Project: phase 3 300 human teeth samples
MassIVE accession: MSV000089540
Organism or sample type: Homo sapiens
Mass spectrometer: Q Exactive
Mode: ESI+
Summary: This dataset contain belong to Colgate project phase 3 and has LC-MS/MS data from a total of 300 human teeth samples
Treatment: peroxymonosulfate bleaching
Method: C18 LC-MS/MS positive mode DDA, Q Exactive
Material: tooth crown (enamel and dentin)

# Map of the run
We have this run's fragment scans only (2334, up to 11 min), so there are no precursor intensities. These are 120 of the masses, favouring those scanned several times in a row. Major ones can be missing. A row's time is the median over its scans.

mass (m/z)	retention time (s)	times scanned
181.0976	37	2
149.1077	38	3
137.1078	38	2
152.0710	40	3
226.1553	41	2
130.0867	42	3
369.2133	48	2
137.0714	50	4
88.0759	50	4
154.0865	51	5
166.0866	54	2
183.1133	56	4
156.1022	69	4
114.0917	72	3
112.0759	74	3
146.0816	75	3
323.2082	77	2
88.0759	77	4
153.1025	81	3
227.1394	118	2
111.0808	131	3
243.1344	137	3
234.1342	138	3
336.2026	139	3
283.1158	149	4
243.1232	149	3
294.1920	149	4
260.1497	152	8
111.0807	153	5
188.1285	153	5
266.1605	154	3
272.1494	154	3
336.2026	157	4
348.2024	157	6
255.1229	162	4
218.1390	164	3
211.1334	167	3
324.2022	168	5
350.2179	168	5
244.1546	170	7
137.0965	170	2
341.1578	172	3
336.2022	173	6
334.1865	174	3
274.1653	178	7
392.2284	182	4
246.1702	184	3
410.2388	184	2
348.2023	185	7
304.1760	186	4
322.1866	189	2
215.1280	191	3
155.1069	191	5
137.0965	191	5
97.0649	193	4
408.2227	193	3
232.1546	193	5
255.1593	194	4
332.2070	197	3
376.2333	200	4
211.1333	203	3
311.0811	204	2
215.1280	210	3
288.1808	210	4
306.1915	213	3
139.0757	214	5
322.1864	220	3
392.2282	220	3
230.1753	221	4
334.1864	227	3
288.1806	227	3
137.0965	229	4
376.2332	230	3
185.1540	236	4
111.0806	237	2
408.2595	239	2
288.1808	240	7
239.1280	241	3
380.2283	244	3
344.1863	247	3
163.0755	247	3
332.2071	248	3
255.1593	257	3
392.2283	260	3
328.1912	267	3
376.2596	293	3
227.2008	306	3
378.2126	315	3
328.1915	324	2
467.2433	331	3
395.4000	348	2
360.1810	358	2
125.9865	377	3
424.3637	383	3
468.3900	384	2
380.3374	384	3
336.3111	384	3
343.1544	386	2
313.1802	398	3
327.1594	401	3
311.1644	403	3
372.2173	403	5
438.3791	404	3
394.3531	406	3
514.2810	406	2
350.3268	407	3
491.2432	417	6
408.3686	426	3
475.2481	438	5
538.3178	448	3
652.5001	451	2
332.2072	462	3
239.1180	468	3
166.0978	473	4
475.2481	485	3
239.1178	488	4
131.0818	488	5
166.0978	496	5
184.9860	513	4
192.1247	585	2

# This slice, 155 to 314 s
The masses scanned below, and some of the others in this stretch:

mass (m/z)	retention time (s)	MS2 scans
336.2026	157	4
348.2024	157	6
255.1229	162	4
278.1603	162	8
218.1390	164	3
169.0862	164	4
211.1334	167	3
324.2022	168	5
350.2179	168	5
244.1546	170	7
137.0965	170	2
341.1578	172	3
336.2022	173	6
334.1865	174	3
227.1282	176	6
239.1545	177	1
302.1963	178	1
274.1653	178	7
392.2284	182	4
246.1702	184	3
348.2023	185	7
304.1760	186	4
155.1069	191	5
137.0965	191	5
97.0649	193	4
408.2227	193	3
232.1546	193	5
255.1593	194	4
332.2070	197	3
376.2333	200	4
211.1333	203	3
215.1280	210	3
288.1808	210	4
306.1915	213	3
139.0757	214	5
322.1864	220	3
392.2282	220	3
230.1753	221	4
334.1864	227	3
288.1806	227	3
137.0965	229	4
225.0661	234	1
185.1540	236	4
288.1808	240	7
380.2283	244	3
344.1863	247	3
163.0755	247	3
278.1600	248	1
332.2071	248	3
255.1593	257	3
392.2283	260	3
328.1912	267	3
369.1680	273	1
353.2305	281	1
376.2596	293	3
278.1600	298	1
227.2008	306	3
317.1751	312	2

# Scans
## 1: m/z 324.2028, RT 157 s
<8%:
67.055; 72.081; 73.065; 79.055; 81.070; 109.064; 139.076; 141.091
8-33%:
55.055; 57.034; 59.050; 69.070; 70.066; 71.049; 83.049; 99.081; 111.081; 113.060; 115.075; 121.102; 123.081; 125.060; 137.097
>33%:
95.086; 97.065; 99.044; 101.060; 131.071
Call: Ion C14H30NO7+, likely [M+NH4]+ of C14H26O7; structure open. (p = 0.92).
Annotated peaks: 141.091 C8H13O2+; 139.076 C8H11O2+; 137.097 C9H13O+; 131.071 C6H11O3+; 125.060 C7H9O2+; 121.102 C9H13+; 115.075 C6H11O2+; 113.060 C6H9O2+; 111.081 C7H11O+; 109.064 C7H9O+; 101.060 C5H9O2+; 99.081 C6H11O+; 99.044 C5H7O2+; 97.065 C6H9O+; 95.086 C7H11+; 83.049 C5H7O+; 81.070 C6H9+; 79.055 C6H7+; 73.065 C4H9O+; 71.049 C4H7O+; 69.070 C5H9+; 67.055 C5H7+; 59.050 C3H7O+; 57.034 C3H5O+; 55.055 C4H7+

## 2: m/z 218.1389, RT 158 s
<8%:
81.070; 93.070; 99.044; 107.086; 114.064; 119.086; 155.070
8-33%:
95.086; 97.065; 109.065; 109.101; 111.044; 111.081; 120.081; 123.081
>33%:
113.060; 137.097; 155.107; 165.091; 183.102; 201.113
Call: Ion formula C10H20NO4+; adduct and structure open. (p = 1.00).
Annotated peaks: 201.113 C10H17O4+ (NH3 lost); 183.102 C10H15O3+ (H2O + NH3 lost); 165.091 C10H13O2+ (2 H2O + NH3 lost); 155.107 C9H15O2+ (CH5NO2 lost); 155.070 C8H11O3+; 137.097 C9H13O+; 119.086 C9H11+; 113.060 C6H9O2+; 111.081 C7H11O+; 111.044 C6H7O2+; 109.101 C8H13+; 109.065 C7H9O+; 107.086 C8H11+; 99.044 C5H7O2+; 97.065 C6H9O+; 95.086 C7H11+; 93.070 C7H9+; 81.070 C6H9+

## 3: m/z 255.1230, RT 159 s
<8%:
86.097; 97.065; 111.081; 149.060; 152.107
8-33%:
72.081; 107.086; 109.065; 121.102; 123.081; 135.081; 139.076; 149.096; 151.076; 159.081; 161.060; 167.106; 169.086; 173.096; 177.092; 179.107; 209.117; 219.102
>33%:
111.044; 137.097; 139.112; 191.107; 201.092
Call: Ion formula C13H19O5+; adduct and structure open. (p = 1.00).
Annotated peaks: 219.102 C13H15O3+ (2 H2O lost); 209.117 C12H17O3+ (CH2O2 lost); 201.092 C13H13O2+ (3 H2O lost); 191.107 C12H15O2+ (CH2O2 + H2O lost); 179.107 C11H15O2+ (C2H4O3 lost); 177.092 C11H13O2+ (C2H6O3 lost); 173.096 C12H13O+; 169.086 C9H13O3+ (C4H6O2 lost); 167.106 C10H15O2+ (C3H4O3 lost); 161.060 C10H9O2+; 159.081 C11H11O+; 151.076 C9H11O2+; 149.096 C10H13O+; 149.060 C9H9O2+; 139.112 C9H15O+; 139.076 C8H11O2+; 137.097 C9H13O+; 135.081 C9H11O+; 121.102 C9H13+; 111.081 C7H11O+; 111.044 C6H7O2+; 109.065 C7H9O+; 107.086 C8H11+; 97.065 C6H9O+

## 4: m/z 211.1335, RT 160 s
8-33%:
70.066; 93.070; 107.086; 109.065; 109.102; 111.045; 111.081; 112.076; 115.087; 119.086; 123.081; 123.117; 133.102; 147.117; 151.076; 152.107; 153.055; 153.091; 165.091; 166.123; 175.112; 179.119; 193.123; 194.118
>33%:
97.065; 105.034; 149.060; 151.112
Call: The ion is best explained as C12H19O3+.
Annotated peaks: 193.123 C12H17O2+ (H2O lost); 175.112 C12H15O+ (2 H2O lost); 165.091 C10H13O2+ (C2H6O lost); 153.091 C9H13O2+ (C3H6O lost); 153.055 C8H9O3+ (C4H10 lost); 151.112 C10H15O+ (C2H4O2 lost); 151.076 C9H11O2+ (C3H8O lost); 149.060 C9H9O2+; 147.117 C11H15+ (CH2O2 + H2O lost); 133.102 C10H13+ (C2H6O3 lost); 123.117 C9H15+ (C3H4O3 lost); 119.086 C9H11+ (C3H8O3 lost); 111.081 C7H11O+; 111.045 C6H7O2+; 109.102 C8H13+; 109.065 C7H9O+; 107.086 C8H11+; 105.034 C7H5O+; 97.065 C6H9O+; 93.070 C7H9+

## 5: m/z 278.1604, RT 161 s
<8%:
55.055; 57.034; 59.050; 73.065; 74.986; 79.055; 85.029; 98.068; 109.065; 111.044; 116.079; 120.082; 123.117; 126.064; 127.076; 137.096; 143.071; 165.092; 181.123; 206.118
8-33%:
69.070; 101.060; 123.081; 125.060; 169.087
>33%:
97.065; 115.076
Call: Ion C12H24NO6+, likely [M+NH4]+ of C12H20O6; structure open. (p = 0.92).
Annotated peaks: 206.118 C12H16NO2+; 181.123 C11H17O2+; 169.087 C9H13O3+; 165.092 C10H13O2+; 143.071 C7H11O3+; 125.060 C7H9O2+; 115.076 C6H11O2+; 109.065 C7H9O+; 101.060 C5H9O2+; 97.065 C6H9O+; 69.070 C5H9+; 59.050 C3H7O+; 57.034 C3H5O+; 55.055 C4H7+

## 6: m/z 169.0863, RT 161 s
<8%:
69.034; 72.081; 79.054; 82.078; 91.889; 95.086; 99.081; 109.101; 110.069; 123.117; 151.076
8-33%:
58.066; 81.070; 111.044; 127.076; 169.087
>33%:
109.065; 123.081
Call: Ion C9H13O3+, likely [M+H]+ of C9H12O3; structure open. (p = 0.96).
Possible structures for C9H12O3 [M+H]+ (probability): 3-methyl-2-(3-oxobutyl)-2H-furan-5-one, CC(=O)CCC1OC(=O)C=C1C: 23%; 3,5-dimethyl-5-(2-oxopropyl)furan-2-one, CC(=O)CC1(C)C=C(C)C(=O)O1: 10%; CC(=O)CCC1=C(C)COC1=O (in silico): 5%; other: 62%
Annotated peaks: 169.087 C9H13O3+ precursor; 151.076 C9H11O2+ (H2O lost); 127.076 C7H11O2+ (C2H2O lost); 111.044 C6H7O2+ (C3H6O lost); 109.065 C7H9O+ (C2H4O2 lost); 95.086 C7H11+ (C2H2O3 lost); 81.070 C6H9+ (C3H4O3 lost)

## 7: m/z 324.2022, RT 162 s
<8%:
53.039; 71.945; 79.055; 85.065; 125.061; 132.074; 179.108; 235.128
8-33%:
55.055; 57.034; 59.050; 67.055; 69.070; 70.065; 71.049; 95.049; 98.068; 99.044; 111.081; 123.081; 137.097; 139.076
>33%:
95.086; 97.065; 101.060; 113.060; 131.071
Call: Ion C14H30NO7+, likely [M+NH4]+ of C14H26O7; structure open. (p = 0.92).
Annotated peaks: 179.108 C11H15O2+; 139.076 C8H11O2+; 137.097 C9H13O+; 131.071 C6H11O3+; 125.061 C7H9O2+; 113.060 C6H9O2+; 111.081 C7H11O+; 101.060 C5H9O2+; 99.044 C5H7O2+; 97.065 C6H9O+; 95.086 C7H11+; 95.049 C6H7O+; 85.065 C5H9O+; 79.055 C6H7+; 71.049 C4H7O+; 69.070 C5H9+; 67.055 C5H7+; 59.050 C3H7O+; 57.034 C3H5O+; 55.055 C4H7+; 53.039 C4H5+

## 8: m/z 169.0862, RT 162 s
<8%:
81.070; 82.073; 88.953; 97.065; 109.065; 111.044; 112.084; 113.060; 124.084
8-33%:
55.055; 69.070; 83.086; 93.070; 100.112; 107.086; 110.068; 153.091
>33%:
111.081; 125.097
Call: Ion formula C9H13O3+; adduct and structure open. (p = 1.00).
Annotated peaks: 125.097 C8H13O+ (CO2 lost); 113.060 C6H9O2+ (C3H4O lost); 111.081 C7H11O+ (C2H2O2 lost); 111.044 C6H7O2+ (C3H6O lost); 107.086 C8H11+ (CH2O3 lost); 93.070 C7H9+ (C2H4O3 lost); 83.086 C6H11+ (C3H2O3 lost); 69.070 C5H9+; 55.055 C4H7+

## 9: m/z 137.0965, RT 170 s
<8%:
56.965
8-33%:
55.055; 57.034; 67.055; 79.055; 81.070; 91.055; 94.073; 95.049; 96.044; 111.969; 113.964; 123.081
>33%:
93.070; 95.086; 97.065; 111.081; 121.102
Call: Ion formula C9H13O+; adduct and structure open. (p = 1.00).
Annotated peaks: 111.081 C7H11O+ (C2H2 lost); 97.065 C6H9O+ (C3H4 lost); 95.086 C7H11+ (C2H2O lost); 95.049 C6H7O+ (C3H6 lost); 93.070 C7H9+ (C2H4O lost); 91.055 C7H7+ (C2H6O lost); 81.070 C6H9+ (C3H4O lost); 79.055 C6H7+ (C3H6O lost); 67.055 C5H7+ (C4H6O lost); 57.034 C3H5O+ (C6H8 lost); 55.055 C4H7+ (C5H6O lost)

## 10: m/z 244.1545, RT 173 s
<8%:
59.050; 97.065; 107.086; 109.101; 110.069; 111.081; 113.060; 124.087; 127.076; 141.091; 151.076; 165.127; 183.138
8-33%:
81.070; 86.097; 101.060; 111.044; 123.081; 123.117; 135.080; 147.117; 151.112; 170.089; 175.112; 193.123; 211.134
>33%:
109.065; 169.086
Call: Ion formula C12H22NO4+; adduct and structure open. (p = 0.91).
Annotated peaks: 183.138 C11H19O2+ (CH3NO2 lost); 169.086 C9H13O3+ (C3H9NO lost); 165.127 C11H17O+ (CH5NO3 lost); 151.112 C10H15O+ (C2H7NO3 lost); 151.076 C9H11O2+; 147.117 C11H15+; 141.091 C8H13O2+; 135.080 C9H11O+; 127.076 C7H11O2+; 123.117 C9H15+; 113.060 C6H9O2+; 111.081 C7H11O+; 111.044 C6H7O2+; 109.101 C8H13+; 109.065 C7H9O+; 107.086 C8H11+; 101.060 C5H9O2+; 97.065 C6H9O+; 81.070 C6H9+; 59.050 C3H7O+

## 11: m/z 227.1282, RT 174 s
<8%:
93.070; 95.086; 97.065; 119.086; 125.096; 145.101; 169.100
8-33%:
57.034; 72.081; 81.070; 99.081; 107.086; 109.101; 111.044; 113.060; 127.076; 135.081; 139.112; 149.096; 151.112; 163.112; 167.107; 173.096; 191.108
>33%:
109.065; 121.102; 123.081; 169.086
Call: Ion formula C12H19O4+; adduct and structure open. (p = 1.00).
Annotated peaks: 191.108 C12H15O2+ (2 H2O lost); 173.096 C12H13O+ (3 H2O lost); 169.086 C9H13O3+ (C3H6O lost); 167.107 C10H15O2+ (C2H4O2 lost); 163.112 C11H15O+ (CH2O2 + H2O lost); 151.112 C10H15O+ (C2H4O3 lost); 149.096 C10H13O+ (C2H6O3 lost); 145.101 C11H13+; 139.112 C9H15O+ (C3H4O3 lost); 135.081 C9H11O+ (C3H8O3 lost); 127.076 C7H11O2+; 125.096 C8H13O+; 121.102 C9H13+; 119.086 C9H11+; 113.060 C6H9O2+; 111.044 C6H7O2+; 109.101 C8H13+; 109.065 C7H9O+; 107.086 C8H11+; 99.081 C6H11O+; 97.065 C6H9O+; 95.086 C7H11+; 93.070 C7H9+; 81.070 C6H9+; 57.034 C3H5O+

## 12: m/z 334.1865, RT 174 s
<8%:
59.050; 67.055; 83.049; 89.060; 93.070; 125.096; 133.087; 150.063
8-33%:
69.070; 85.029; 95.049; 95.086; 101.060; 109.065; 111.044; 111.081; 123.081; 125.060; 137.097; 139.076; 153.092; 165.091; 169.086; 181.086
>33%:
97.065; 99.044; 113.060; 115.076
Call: Ion C15H28NO7+, likely [M+NH4]+ of C15H24O7; structure open. (p = 0.93).
Annotated peaks: 181.086 C10H13O3+; 169.086 C9H13O3+; 165.091 C10H13O2+; 153.092 C9H13O2+; 139.076 C8H11O2+; 137.097 C9H13O+; 133.087 C6H13O3+; 125.096 C8H13O+; 125.060 C7H9O2+; 115.076 C6H11O2+; 113.060 C6H9O2+; 111.081 C7H11O+; 111.044 C6H7O2+; 109.065 C7H9O+; 101.060 C5H9O2+; 99.044 C5H7O2+; 97.065 C6H9O+; 95.086 C7H11+; 95.049 C6H7O+; 93.070 C7H9+; 89.060 C4H9O2+; 85.029 C4H5O2+; 83.049 C5H7O+; 69.070 C5H9+; 67.055 C5H7+; 59.050 C3H7O+

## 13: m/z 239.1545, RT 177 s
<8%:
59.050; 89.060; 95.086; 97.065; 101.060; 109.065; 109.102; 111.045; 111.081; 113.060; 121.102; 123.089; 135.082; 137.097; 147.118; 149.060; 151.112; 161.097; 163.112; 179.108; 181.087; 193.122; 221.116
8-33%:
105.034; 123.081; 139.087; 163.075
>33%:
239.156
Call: By mass alone: 121.102 C9H13+, 59.050 C3H7O+. Formula: undetermined. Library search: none.

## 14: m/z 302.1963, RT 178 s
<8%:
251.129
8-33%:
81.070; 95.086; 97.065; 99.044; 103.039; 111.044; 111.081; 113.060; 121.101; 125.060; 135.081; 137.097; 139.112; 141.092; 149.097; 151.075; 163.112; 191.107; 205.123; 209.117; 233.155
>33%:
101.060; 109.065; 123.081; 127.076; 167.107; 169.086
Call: Ion formula C15H28NO5+; adduct and structure open. (p = 0.99).
Annotated peaks: 205.123 C13H17O2+; 191.107 C12H15O2+; 169.086 C9H13O3+; 167.107 C10H15O2+; 163.112 C11H15O+; 151.075 C9H11O2+; 149.097 C10H13O+; 141.092 C8H13O2+; 139.112 C9H15O+; 137.097 C9H13O+; 135.081 C9H11O+; 127.076 C7H11O2+; 125.060 C7H9O2+; 121.101 C9H13+; 113.060 C6H9O2+; 111.081 C7H11O+; 111.044 C6H7O2+; 109.065 C7H9O+; 103.039 C4H7O3+; 101.060 C5H9O2+; 99.044 C5H7O2+; 97.065 C6H9O+; 95.086 C7H11+; 81.070 C6H9+

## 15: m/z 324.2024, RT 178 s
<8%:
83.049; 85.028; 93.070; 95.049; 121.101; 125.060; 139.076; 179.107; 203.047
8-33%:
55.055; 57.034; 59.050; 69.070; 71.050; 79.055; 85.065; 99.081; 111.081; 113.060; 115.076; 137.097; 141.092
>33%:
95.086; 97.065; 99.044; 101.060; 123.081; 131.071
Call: Ion C14H30NO7+, likely [M+NH4]+ of C14H26O7; structure open. (p = 0.92).
Annotated peaks: 179.107 C11H15O2+; 141.092 C8H13O2+; 139.076 C8H11O2+; 137.097 C9H13O+; 131.071 C6H11O3+; 125.060 C7H9O2+; 121.101 C9H13+; 115.076 C6H11O2+; 113.060 C6H9O2+; 111.081 C7H11O+; 101.060 C5H9O2+; 99.081 C6H11O+; 99.044 C5H7O2+; 97.065 C6H9O+; 95.086 C7H11+; 95.049 C6H7O+; 93.070 C7H9+; 85.065 C5H9O+; 85.028 C4H5O2+; 83.049 C5H7O+; 79.055 C6H7+; 71.050 C4H7O+; 69.070 C5H9+; 59.050 C3H7O+; 57.034 C3H5O+; 55.055 C4H7+

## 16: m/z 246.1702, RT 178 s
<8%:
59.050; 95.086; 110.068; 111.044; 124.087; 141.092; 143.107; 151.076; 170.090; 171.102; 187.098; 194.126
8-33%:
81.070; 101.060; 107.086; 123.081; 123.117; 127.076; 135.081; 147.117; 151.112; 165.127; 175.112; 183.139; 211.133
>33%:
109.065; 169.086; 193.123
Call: Ion formula C12H24NO4+; adduct and structure open. (p = 1.00).
Annotated peaks: 211.133 C12H19O3+ (H2O + NH3 lost); 193.123 C12H17O2+ (2 H2O + NH3 lost); 183.139 C11H19O2+ (CH5NO2 lost); 175.112 C12H15O+; 171.102 C9H15O3+ (C3H9NO lost); 169.086 C9H13O3+; 165.127 C11H17O+; 151.112 C10H15O+; 151.076 C9H11O2+; 147.117 C11H15+; 143.107 C8H15O2+; 141.092 C8H13O2+; 135.081 C9H11O+; 127.076 C7H11O2+; 123.117 C9H15+; 111.044 C6H7O2+; 109.065 C7H9O+; 107.086 C8H11+; 101.060 C5H9O2+; 95.086 C7H11+; 81.070 C6H9+; 59.050 C3H7O+

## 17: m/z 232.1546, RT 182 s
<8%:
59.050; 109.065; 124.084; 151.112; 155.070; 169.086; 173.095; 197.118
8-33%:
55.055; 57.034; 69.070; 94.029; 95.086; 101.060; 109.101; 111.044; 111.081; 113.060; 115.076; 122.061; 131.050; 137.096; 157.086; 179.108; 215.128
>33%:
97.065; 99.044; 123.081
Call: Ion formula C11H22NO4+; adduct and structure open. (p = 1.00).
Annotated peaks: 215.128 C11H19O4+ (NH3 lost); 197.118 C11H17O3+ (H2O + NH3 lost); 179.108 C11H15O2+ (2 H2O + NH3 lost); 169.086 C9H13O3+; 157.086 C8H13O3+ (C3H9NO lost); 155.070 C8H11O3+; 151.112 C10H15O+; 137.096 C9H13O+; 115.076 C6H11O2+; 113.060 C6H9O2+; 111.081 C7H11O+; 111.044 C6H7O2+; 109.101 C8H13+; 109.065 C7H9O+; 101.060 C5H9O2+; 99.044 C5H7O2+; 97.065 C6H9O+; 95.086 C7H11+; 69.070 C5H9+; 59.050 C3H7O+; 57.034 C3H5O+; 55.055 C4H7+

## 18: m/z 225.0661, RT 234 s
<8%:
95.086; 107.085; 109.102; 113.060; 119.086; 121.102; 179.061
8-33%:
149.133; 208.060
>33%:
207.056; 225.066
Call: Tentatively phenazine-1-carboxylic acid, O=C(O)c1cccc2nc3ccccc3nc12 or a related isomer (C13H8N2O2, [M+H]+). A better scan would help confirm this. (p = 0.69).
Possible structures for C13H8N2O2 [M+H]+ (probability): phenazine-1-carboxylic acid, O=C(O)c1cccc2nc3ccccc3nc12: 33%; other: 67%
Annotated peaks: 225.066 C13H9N2O2+ precursor; 207.056 C13H7N2O+ (H2O lost)

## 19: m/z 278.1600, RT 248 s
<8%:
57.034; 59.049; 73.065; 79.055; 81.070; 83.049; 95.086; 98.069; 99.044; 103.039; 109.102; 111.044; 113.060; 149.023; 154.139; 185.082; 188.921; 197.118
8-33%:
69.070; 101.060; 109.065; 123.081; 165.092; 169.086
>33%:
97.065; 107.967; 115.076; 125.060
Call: Ion C12H24NO6+, likely [M+NH4]+ of C12H20O6; structure open. (p = 0.90).
Annotated peaks: 197.118 C11H17O3+; 185.082 C9H13O4+; 169.086 C9H13O3+; 165.092 C10H13O2+; 149.023 C8H5O3+; 125.060 C7H9O2+; 115.076 C6H11O2+; 113.060 C6H9O2+; 111.044 C6H7O2+; 109.065 C7H9O+; 103.039 C4H7O3+; 101.060 C5H9O2+; 99.044 C5H7O2+; 97.065 C6H9O+; 95.086 C7H11+; 83.049 C5H7O+; 81.070 C6H9+; 79.055 C6H7+; 73.065 C4H9O+; 69.070 C5H9+; 59.049 C3H7O+; 57.034 C3H5O+

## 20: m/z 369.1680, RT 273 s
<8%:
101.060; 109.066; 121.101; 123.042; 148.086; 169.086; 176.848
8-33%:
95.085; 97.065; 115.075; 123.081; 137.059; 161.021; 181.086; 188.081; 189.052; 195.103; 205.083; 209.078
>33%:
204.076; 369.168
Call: Best ion formula, uncertain: C20H26NaO5+. (p = 0.70).
Possible structures for C20H26O5 [M+Na]+ (probability): Royleanonic acid, CC(C)C1=C(O)C2=C(C(=O)C1=O)C1(C(=O)O)CCCC(C)(C)C1CC2: 14%; other: 86%
Annotated peaks: 369.168 C20H26NaO5+ precursor; 205.083 C10H14NaO3+; 204.076 C10H13NaO3+•; 195.103 C11H15O3+; 189.052 C9H10NaO3+; 188.081 C10H13NaO2+•; 181.086 C10H13O3+; 169.086 C9H13O3+; 161.021 C7H6NaO3+; 137.059 C6H10NaO2+; 123.042 C5H8NaO2+; 121.101 C9H13+; 115.075 C6H11O2+; 109.066 C7H9O+; 101.060 C5H9O2+; 97.065 C6H9O+; 95.085 C7H11+

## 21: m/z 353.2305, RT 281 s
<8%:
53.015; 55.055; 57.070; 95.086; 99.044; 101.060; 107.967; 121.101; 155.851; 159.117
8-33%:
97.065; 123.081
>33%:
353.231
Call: By mass alone: 159.117 C12H15+, 121.101 C9H13+, 101.060 C5H9O2+, 97.065 C6H9O+, 95.086 C7H11+, 57.070 C4H9+, 55.055 C4H7+. Ranked ion formulas (unconfirmed): C18H34NaO5+, score 0.17. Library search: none.

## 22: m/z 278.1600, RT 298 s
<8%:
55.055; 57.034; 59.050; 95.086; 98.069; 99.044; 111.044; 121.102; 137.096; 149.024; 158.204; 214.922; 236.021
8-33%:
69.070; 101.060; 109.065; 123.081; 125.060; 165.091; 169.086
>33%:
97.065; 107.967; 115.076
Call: Ion C12H24NO6+, likely [M+NH4]+ of C12H20O6; structure open. (p = 0.89).
Annotated peaks: 169.086 C9H13O3+; 165.091 C10H13O2+; 149.024 C8H5O3+; 137.096 C9H13O+; 125.060 C7H9O2+; 121.102 C9H13+; 115.076 C6H11O2+; 111.044 C6H7O2+; 109.065 C7H9O+; 101.060 C5H9O2+; 99.044 C5H7O2+; 97.065 C6H9O+; 95.086 C7H11+; 69.070 C5H9+; 59.050 C3H7O+; 57.034 C3H5O+; 55.055 C4H7+

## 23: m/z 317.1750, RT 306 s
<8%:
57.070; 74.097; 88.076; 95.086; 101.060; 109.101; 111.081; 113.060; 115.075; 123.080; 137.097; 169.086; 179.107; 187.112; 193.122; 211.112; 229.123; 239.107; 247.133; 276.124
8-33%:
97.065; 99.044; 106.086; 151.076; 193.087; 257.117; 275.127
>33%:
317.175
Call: Ion C19H25O4+, likely [M+H]+ of C19H24O4; structure open. (p = 0.89).
Annotated peaks: 317.175 C19H25O4+ precursor; 257.117 C16H17O3+ (C3H8O lost); 247.133 C15H19O3+ (C4H6O lost); 239.107 C16H15O2+; 229.123 C15H17O2+ (C4H8O2 lost); 211.112 C15H15O+; 193.122 C12H17O2+; 193.087 C11H13O3+; 187.112 C13H15O+; 179.107 C11H15O2+; 169.086 C9H13O3+; 151.076 C9H11O2+; 137.097 C9H13O+; 115.075 C6H11O2+; 113.060 C6H9O2+; 111.081 C7H11O+; 109.101 C8H13+; 101.060 C5H9O2+; 99.044 C5H7O2+; 97.065 C6H9O+; 95.086 C7H11+; 57.070 C4H9+

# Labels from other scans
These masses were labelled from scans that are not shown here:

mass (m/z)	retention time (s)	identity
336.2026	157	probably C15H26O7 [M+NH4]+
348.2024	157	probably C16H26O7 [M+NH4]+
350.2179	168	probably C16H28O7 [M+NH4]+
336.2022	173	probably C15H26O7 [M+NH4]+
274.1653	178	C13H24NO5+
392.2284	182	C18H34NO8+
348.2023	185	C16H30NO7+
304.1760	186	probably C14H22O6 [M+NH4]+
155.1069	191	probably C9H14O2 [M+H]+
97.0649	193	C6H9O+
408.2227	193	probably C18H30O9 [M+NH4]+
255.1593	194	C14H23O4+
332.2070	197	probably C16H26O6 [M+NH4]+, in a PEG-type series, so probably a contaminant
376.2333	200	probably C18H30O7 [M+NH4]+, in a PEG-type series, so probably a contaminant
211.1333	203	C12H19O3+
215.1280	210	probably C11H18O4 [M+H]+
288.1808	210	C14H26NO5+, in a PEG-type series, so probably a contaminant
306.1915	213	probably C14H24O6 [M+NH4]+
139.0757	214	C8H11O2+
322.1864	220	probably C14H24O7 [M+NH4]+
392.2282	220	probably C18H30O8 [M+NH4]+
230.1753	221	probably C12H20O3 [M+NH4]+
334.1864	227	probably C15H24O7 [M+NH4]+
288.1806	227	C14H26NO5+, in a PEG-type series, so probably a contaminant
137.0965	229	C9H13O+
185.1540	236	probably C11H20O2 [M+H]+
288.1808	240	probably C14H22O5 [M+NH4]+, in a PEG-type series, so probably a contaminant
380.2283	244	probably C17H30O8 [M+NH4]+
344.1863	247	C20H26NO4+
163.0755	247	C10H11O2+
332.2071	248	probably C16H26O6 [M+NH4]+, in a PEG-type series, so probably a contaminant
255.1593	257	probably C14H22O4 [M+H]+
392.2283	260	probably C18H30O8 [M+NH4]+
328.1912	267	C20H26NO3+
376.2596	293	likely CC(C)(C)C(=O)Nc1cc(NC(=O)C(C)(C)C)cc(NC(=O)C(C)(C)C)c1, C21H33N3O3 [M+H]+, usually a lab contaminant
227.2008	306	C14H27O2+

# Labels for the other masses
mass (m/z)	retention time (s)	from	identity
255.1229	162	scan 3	C13H19O5+
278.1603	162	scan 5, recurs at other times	probably C12H20O6 [M+NH4]+ (perhaps background, or a peak's tail)
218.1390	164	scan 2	C10H20NO4+
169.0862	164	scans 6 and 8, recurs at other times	probably C9H12O3 [M+H]+ (perhaps background, or a peak's tail)
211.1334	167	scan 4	C12H19O3+
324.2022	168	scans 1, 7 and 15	probably C14H26O7 [M+NH4]+
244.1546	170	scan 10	C12H22NO4+
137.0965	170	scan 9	C9H13O+
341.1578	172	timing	probably [M+Na]+ of the molecule that gives 336.2022 (C15H26O7)
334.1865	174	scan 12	probably C15H24O7 [M+NH4]+
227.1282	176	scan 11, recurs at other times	C12H19O4+ (perhaps background, or a peak's tail)
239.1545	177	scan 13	unlabelled
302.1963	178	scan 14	C15H28NO5+
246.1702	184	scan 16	C12H24NO4+
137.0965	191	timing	probably [M+H-H2O]+ of the molecule that gives 155.1069 (C9H14O2)
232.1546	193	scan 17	C11H22NO4+
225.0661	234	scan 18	tentatively phenazine-1-carboxylic acid or an isomer, C13H8N2O2 [M+H]+
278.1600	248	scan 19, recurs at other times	probably C12H20O6 [M+NH4]+ (perhaps background, or a peak's tail)
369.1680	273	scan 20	tentatively C20H26NaO5+
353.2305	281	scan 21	unlabelled
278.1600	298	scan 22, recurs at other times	probably C12H20O6 [M+NH4]+ (perhaps background, or a peak's tail)
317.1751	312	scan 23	probably C19H24O4 [M+H]+

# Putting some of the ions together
- At 173 s, 2 masses probably come from one molecule, C15H26O7: 336.2022 [M+NH4]+ and 341.1578 [M+Na]+.
- At 191 s, 2 masses probably come from one molecule, C9H14O2: 155.1069 [M+H]+ and 137.0965 [M+H-H2O]+.